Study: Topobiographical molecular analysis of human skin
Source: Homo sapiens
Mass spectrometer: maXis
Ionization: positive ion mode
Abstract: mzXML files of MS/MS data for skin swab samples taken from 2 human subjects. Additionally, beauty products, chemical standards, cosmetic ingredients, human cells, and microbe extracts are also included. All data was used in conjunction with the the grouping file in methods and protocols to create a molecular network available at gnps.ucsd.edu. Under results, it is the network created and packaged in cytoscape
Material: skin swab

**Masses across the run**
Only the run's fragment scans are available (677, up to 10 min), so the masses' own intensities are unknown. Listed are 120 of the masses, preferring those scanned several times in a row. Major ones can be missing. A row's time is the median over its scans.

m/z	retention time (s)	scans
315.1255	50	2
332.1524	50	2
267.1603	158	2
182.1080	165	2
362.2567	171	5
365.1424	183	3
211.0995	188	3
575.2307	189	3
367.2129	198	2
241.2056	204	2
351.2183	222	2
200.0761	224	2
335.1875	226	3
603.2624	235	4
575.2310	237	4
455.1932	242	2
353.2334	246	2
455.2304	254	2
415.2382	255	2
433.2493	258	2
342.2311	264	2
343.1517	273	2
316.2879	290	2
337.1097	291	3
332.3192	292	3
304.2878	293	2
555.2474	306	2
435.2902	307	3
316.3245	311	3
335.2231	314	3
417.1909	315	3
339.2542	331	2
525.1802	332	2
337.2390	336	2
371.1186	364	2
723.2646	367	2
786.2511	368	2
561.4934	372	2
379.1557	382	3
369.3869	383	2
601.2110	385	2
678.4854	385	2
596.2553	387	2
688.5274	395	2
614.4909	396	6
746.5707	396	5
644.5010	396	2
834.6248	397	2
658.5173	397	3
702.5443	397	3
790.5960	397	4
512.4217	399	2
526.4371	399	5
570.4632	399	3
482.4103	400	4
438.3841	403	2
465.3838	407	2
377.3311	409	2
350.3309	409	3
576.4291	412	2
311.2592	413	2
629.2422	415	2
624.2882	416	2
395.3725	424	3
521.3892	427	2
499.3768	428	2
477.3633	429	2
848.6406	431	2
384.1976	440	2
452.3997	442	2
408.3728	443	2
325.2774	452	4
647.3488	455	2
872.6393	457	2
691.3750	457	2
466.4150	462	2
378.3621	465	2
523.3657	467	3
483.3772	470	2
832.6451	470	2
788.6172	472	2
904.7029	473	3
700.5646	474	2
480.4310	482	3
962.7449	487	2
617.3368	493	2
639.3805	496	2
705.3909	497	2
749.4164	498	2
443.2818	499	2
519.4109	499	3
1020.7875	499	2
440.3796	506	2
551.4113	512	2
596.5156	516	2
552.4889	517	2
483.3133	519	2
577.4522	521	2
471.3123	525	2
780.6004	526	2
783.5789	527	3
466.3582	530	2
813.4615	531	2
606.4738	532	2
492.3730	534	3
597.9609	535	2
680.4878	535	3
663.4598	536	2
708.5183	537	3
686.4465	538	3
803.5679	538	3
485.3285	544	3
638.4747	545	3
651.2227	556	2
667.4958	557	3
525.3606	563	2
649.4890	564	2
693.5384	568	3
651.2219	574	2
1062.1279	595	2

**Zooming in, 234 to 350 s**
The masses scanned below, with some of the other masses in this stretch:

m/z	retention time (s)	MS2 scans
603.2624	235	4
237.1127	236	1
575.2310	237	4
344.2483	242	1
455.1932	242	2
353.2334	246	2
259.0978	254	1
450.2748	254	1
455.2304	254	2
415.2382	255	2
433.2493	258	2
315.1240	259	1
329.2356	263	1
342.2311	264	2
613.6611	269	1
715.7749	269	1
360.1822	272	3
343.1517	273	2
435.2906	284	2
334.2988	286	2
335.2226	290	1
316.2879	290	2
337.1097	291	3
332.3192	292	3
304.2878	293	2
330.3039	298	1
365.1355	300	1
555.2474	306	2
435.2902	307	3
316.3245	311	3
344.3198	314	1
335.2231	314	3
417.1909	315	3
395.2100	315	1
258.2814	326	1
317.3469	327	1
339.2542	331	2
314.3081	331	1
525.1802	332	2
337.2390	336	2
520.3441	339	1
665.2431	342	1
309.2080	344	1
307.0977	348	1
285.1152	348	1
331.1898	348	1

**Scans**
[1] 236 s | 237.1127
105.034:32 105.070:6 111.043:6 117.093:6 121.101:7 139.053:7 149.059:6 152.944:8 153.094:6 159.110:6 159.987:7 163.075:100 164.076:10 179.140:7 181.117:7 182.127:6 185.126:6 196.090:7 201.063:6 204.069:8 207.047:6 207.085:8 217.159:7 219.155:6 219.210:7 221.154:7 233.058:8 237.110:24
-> Assigned ions: 163.075 C10H11O2+, 105.034 C7H5O+. Tentative composition C13H17O4+. Confidence 0.76.

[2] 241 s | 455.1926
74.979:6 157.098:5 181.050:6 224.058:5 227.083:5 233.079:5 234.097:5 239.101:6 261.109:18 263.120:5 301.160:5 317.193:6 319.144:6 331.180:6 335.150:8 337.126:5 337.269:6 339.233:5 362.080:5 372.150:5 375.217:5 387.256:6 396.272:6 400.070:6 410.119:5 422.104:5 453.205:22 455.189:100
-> Tentative composition C20H32NaO10+. This ion alone may not settle the call. Confidence 0.71.

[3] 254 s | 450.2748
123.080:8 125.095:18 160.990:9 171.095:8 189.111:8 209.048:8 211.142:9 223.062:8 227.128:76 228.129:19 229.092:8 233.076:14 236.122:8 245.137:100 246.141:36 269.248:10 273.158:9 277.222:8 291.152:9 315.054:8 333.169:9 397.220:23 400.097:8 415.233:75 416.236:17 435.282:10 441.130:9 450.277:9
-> Peaks explained: 415.233 C21H35O8+, 397.220 C21H33O7+, 269.248 C17H33O2+, 245.137 C12H21O5+, 227.128 C12H19O4+, 125.095 C8H13O+. Tentative composition C21H40NO9+.

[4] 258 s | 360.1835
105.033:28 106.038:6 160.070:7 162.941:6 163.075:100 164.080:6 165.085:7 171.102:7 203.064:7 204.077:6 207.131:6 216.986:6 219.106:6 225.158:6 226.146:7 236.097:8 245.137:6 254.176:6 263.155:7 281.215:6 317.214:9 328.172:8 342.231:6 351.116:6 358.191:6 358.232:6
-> Fragments: 245.137 C12H21O5+, 171.102 C9H15O3+, 163.075 C10H11O2+, 105.033 C7H5O+. Tentative composition C20H26NO5+. Confidence 0.54.

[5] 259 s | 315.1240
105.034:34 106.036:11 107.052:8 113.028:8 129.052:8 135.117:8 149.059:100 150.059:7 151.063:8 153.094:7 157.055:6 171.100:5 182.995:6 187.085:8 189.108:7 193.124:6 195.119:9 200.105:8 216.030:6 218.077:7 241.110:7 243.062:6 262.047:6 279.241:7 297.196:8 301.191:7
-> Fragments: 149.059 C9H9O2+, 105.034 C7H5O+. Likely Diethylene glycol dibenzoate, O=C(OCCOCCOC(=O)c1ccccc1)c1ccccc1 or a close isomer (C18H18O5, [M+H]+). Confidence 0.74.
Chance of each structure for C18H18O5 [M+H]+: 0.43 Diethylene glycol dibenzoate, O=C(OCCOCCOC(=O)c1ccccc1)c1ccccc1 | 0.57 not listed

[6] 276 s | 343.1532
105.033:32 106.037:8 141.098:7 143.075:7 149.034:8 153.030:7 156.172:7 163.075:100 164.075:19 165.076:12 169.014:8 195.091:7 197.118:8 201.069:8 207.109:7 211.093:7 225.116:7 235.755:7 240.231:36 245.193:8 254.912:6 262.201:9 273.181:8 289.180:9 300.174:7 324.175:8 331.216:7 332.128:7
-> Assigned product ions: 165.076 C6H13O5+, 163.075 C10H11O2+, 105.033 C7H5O+. [M+H]+ of C20H22O5; best candidate, uncertain: Di(propylene glycol) dibenzoate, CC(COCC(C)OC(=O)c1ccccc1)OC(=O)c1ccccc1. Confidence 0.54.
Chance of each structure for C20H22O5 [M+H]+: 0.54 Di(propylene glycol) dibenzoate, CC(COCC(C)OC(=O)c1ccccc1)OC(=O)c1ccccc1 | 0.06 2-(2-benzoyloxypropoxy)propyl benzoate, CC(COC(=O)c1ccccc1)OCC(C)OC(=O)c1ccccc1 | 0.05 3-(3-benzoyloxypropoxy)propyl benzoate, O=C(OCCCOCCCOC(=O)c1ccccc1)c1ccccc1 | 0.35 not listed

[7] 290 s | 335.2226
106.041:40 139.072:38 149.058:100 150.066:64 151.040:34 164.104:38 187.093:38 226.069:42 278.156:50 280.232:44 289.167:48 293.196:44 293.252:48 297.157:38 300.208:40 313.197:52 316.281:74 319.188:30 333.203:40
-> Tentative composition C20H31O4+. A better scan would help confirm this.

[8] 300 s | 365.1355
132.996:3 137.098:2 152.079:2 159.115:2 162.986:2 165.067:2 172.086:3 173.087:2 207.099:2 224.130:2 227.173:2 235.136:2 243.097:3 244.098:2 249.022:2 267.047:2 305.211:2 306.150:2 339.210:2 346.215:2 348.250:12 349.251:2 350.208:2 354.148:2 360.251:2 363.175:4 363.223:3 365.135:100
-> Composition C20H22NaO5+; not identified further. This ion alone may not settle the call.

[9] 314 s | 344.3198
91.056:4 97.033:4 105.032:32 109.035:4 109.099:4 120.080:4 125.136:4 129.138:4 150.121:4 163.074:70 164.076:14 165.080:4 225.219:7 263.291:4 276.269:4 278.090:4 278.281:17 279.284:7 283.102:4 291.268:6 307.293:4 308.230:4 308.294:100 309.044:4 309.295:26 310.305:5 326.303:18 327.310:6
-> Peaks explained: 326.303 C20H40NO2+, 308.294 C20H38NO+. Likely formula C20H41NO3 ([M+H]+, ion C20H42NO3+).

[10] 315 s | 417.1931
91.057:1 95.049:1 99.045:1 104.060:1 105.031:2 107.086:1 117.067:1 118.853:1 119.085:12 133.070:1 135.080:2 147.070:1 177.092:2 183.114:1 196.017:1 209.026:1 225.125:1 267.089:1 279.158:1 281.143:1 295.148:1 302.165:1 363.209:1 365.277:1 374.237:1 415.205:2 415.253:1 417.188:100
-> Assigned product ions: 177.092 C11H13O2+, 135.080 C9H11O+, 119.085 C9H11+, 105.031 C7H5O+. Tentative composition C23H29O7+. Confidence 0.54.

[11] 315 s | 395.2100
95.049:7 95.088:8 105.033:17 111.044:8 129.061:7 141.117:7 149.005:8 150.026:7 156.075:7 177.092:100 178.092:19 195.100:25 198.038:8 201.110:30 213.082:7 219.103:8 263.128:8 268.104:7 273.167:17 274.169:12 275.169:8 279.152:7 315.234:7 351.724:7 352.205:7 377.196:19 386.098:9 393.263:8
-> Tentative composition C21H31O7+. This ion alone may not settle the call. Confidence 0.60.

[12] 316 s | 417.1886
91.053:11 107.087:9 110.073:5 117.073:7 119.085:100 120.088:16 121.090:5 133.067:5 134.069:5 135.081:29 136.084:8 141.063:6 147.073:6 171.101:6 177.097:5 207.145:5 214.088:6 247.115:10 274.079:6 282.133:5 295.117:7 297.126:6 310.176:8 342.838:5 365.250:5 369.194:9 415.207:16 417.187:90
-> Tentative composition C23H29O7+. Confidence 0.58.

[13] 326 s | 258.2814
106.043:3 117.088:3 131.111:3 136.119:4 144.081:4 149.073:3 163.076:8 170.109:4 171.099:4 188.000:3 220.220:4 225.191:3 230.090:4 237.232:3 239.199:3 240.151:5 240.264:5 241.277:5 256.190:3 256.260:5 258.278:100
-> Tentative composition C16H36NO+. A better scan would help confirm this.

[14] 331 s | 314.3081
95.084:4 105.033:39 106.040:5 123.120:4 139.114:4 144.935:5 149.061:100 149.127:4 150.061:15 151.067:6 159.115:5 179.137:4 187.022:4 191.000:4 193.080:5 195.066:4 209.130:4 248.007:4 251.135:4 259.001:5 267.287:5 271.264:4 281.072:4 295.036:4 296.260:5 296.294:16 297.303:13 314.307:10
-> Tentative composition C19H40NO2+. A better scan would help confirm this.

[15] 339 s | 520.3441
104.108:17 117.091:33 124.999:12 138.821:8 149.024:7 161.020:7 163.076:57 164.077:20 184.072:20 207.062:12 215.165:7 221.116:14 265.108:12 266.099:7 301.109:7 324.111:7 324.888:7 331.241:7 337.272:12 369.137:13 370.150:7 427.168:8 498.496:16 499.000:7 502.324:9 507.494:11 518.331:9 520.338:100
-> A weak lead: LPC 18:2, C26H50NO7P, [M+H]+. A better scan would help confirm this. Confidence 0.51.

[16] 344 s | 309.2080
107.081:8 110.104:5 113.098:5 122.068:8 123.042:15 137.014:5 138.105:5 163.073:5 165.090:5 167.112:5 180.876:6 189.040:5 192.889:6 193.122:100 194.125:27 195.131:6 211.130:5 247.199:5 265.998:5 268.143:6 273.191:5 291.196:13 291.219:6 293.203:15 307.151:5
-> A weak lead: FA 18:4;O2, C18H28O4, [M+H]+. A better scan would help confirm this. Confidence 0.66.

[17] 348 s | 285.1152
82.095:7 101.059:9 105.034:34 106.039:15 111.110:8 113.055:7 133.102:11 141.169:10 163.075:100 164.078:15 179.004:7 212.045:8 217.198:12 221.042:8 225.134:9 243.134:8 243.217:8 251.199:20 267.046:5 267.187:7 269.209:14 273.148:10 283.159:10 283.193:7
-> Assigned ions: 163.075 C10H11O2+, 133.102 C10H13+, 105.034 C7H5O+, 101.059 C5H9O2+. Tentative composition C17H17O4+. Confidence 0.67.
Chance of each structure for C17H16O4 [M+H]+: 0.39 CC(COC(=O)c1ccccc1)OC(=O)c1ccccc1 | 0.07 3-benzoyloxypropyl benzoate, O=C(OCCCOC(=O)c1ccccc1)c1ccccc1 | 0.54 not listed

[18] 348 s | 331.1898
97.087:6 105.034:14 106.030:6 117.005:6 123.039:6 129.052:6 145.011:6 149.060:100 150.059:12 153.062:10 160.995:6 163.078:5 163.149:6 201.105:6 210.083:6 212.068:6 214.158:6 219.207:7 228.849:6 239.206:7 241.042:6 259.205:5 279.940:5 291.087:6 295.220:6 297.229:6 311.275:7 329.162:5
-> Appears at about the same time as scan 16, and the two masses fit one molecule, C18H28O4, as [M+H]+ there and [M+Na]+ here. That would make the ion C18H28NaO4+.
Chance of each structure for C18H28O4 [M+Na]+: 0.24 2-(2-heptoxyethoxy)ethyl benzoate, CCCCCCCOCCOCCOC(=O)c1ccccc1 | 0.76 not listed

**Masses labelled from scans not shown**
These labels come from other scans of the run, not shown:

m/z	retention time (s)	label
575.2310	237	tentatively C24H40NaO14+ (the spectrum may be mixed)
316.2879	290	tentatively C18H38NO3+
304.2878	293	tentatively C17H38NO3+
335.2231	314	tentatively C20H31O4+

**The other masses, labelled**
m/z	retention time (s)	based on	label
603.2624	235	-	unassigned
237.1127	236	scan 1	tentatively C13H17O4+
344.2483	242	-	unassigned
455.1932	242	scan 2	tentatively C20H32NaO10+
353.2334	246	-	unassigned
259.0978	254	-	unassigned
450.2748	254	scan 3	tentatively C21H40NO9+
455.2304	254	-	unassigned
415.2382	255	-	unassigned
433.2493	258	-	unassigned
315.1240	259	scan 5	likely Diethylene glycol dibenzoate or an isomer, C18H18O5 [M+H]+, usually a lab contaminant
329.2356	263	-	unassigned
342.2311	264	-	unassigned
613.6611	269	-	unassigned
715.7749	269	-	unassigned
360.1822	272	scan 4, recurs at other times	tentatively C20H26NO5+ (perhaps background, or a peak's tail)
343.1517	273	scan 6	tentatively Di(propylene glycol) dibenzoate, C20H22O5 [M+H]+, usually a lab contaminant
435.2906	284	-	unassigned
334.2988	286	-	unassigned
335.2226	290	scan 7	tentatively C20H31O4+
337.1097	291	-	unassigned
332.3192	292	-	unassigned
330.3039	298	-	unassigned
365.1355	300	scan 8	probably C20H22NaO5+
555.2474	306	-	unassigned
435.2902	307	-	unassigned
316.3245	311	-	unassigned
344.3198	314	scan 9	probably C20H41NO3 [M+H]+
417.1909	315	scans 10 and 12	tentatively C23H29O7+
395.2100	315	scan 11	tentatively C21H31O7+
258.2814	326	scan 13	tentatively C16H36NO+
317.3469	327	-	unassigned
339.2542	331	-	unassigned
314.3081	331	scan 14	tentatively C19H40NO2+
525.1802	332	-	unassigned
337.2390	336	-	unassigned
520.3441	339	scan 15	tentatively LPC 18:2, C26H50NO7P [M+H]+
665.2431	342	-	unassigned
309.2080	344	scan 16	tentatively FA 18:4;O2, C18H28O4 [M+H]+
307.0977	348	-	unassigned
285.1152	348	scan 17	tentatively C17H17O4+
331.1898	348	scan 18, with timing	probably [M+Na]+ of the molecule that gives 309.2080 (tentatively FA 18:4;O2)

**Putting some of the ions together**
- At 344 s, 2 masses probably come from one molecule, tentatively FA 18:4;O2 (C18H28O4): 309.2080 [M+H]+ and 331.1898 [M+Na]+.